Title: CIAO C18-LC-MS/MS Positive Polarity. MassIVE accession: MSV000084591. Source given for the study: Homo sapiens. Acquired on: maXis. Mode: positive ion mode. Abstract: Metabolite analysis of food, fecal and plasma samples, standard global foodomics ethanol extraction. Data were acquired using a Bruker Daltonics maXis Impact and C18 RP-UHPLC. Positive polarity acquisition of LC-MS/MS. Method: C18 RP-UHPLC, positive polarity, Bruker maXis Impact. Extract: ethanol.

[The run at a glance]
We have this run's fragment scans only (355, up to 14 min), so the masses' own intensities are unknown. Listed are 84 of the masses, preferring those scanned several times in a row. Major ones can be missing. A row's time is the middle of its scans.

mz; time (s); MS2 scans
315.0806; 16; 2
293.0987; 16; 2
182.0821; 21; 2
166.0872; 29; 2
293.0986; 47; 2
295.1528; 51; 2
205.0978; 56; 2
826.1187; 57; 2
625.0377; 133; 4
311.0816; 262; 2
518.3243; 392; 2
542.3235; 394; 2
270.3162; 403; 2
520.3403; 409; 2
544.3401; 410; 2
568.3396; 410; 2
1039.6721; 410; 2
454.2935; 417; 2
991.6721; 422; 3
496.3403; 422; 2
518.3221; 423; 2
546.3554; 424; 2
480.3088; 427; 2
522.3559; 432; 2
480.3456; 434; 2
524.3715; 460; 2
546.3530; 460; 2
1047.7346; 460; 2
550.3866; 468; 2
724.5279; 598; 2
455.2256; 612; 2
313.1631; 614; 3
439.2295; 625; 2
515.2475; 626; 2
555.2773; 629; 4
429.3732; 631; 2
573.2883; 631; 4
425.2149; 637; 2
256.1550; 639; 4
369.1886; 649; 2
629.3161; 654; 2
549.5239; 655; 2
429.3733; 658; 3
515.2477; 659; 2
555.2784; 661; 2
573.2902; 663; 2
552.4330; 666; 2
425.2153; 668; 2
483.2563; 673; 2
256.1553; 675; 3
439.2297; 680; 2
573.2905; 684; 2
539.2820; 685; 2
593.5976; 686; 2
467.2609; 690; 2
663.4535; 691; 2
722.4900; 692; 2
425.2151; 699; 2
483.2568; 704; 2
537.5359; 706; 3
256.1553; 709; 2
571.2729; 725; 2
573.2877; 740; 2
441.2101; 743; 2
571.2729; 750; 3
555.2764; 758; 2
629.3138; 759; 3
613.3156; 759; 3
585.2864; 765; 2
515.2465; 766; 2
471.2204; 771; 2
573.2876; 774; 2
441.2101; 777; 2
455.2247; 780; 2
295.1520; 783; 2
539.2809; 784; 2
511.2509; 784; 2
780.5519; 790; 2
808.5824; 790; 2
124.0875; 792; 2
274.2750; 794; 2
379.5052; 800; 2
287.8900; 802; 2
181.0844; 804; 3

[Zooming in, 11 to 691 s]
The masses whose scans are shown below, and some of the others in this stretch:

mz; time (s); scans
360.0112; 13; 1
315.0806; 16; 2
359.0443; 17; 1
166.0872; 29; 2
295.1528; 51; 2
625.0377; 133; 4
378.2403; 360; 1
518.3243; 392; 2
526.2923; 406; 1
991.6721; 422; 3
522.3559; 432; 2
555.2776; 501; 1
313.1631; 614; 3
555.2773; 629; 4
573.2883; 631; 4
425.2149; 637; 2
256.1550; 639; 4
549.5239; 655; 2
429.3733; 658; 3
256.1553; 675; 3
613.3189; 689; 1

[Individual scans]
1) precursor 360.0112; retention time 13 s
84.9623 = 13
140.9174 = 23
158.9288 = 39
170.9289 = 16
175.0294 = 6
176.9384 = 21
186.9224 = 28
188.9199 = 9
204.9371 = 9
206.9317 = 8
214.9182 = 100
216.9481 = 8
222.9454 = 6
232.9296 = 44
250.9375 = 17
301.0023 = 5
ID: Reads as inorganic or metal-containing ion.

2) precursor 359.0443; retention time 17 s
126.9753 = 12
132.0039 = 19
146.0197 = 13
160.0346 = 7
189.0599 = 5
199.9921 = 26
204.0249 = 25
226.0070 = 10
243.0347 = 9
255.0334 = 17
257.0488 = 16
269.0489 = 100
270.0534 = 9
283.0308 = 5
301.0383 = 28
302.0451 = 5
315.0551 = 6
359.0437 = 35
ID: Tentative composition C10H8N8NaO6+. This ion alone may not settle the call.

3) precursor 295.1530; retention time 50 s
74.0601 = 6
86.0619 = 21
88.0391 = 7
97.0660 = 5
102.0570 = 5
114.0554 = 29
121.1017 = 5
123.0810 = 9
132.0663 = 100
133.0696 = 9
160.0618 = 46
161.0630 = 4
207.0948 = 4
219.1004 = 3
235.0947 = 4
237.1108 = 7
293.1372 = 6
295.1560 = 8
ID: Tentative composition C16H23O5+. This spectrum alone may not be enough to confirm it. Much of the strong signal is not assigned to this ion.

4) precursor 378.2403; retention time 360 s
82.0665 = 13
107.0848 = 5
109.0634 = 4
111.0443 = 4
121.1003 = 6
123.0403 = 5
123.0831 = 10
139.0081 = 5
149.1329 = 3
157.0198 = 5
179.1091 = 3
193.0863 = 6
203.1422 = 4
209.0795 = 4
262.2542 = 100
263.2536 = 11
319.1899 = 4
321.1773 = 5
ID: Tentative composition C18H37NO5P+. Much of the strong signal is not assigned to this ion.

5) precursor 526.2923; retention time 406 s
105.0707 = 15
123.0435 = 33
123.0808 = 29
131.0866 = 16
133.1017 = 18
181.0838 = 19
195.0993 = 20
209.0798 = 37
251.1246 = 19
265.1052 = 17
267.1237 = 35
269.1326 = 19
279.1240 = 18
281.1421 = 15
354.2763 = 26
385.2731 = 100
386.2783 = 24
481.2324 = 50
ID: The ion is C27H45NO7P+. A better scan would help confirm this.

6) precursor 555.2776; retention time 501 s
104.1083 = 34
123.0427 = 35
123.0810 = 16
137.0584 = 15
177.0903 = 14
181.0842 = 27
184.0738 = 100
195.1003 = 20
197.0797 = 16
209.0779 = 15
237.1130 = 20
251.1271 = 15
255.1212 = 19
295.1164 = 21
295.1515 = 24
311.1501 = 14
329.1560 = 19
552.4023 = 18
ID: Fragments with one fitting formula: 104.1083 C5H14NO+. No confident formula. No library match.

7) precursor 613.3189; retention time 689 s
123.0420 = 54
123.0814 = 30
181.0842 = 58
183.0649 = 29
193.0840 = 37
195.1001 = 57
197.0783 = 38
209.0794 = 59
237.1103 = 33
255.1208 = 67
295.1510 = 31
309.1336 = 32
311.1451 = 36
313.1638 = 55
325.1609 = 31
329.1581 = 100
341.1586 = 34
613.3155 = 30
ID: No confident formula. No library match.

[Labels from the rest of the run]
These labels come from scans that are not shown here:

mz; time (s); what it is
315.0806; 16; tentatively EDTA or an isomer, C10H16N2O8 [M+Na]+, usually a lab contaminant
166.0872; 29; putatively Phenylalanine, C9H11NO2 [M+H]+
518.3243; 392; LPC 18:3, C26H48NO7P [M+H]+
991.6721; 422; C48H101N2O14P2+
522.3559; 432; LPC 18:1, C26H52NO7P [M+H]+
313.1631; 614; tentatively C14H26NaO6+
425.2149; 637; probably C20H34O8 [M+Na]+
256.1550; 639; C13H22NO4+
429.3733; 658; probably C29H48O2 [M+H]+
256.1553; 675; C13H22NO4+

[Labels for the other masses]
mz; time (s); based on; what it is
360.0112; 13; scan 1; probably an inorganic or metal-containing ion
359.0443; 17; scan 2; tentatively C10H8N8NaO6+
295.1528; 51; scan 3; tentatively C16H23O5+ (the spectrum may be mixed)
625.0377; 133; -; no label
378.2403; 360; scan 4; tentatively C18H37NO5P+ (the spectrum may be mixed)
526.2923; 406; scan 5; probably C27H45NO7P+
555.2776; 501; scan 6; no label
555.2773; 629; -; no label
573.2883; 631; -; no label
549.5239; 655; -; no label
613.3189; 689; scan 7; no label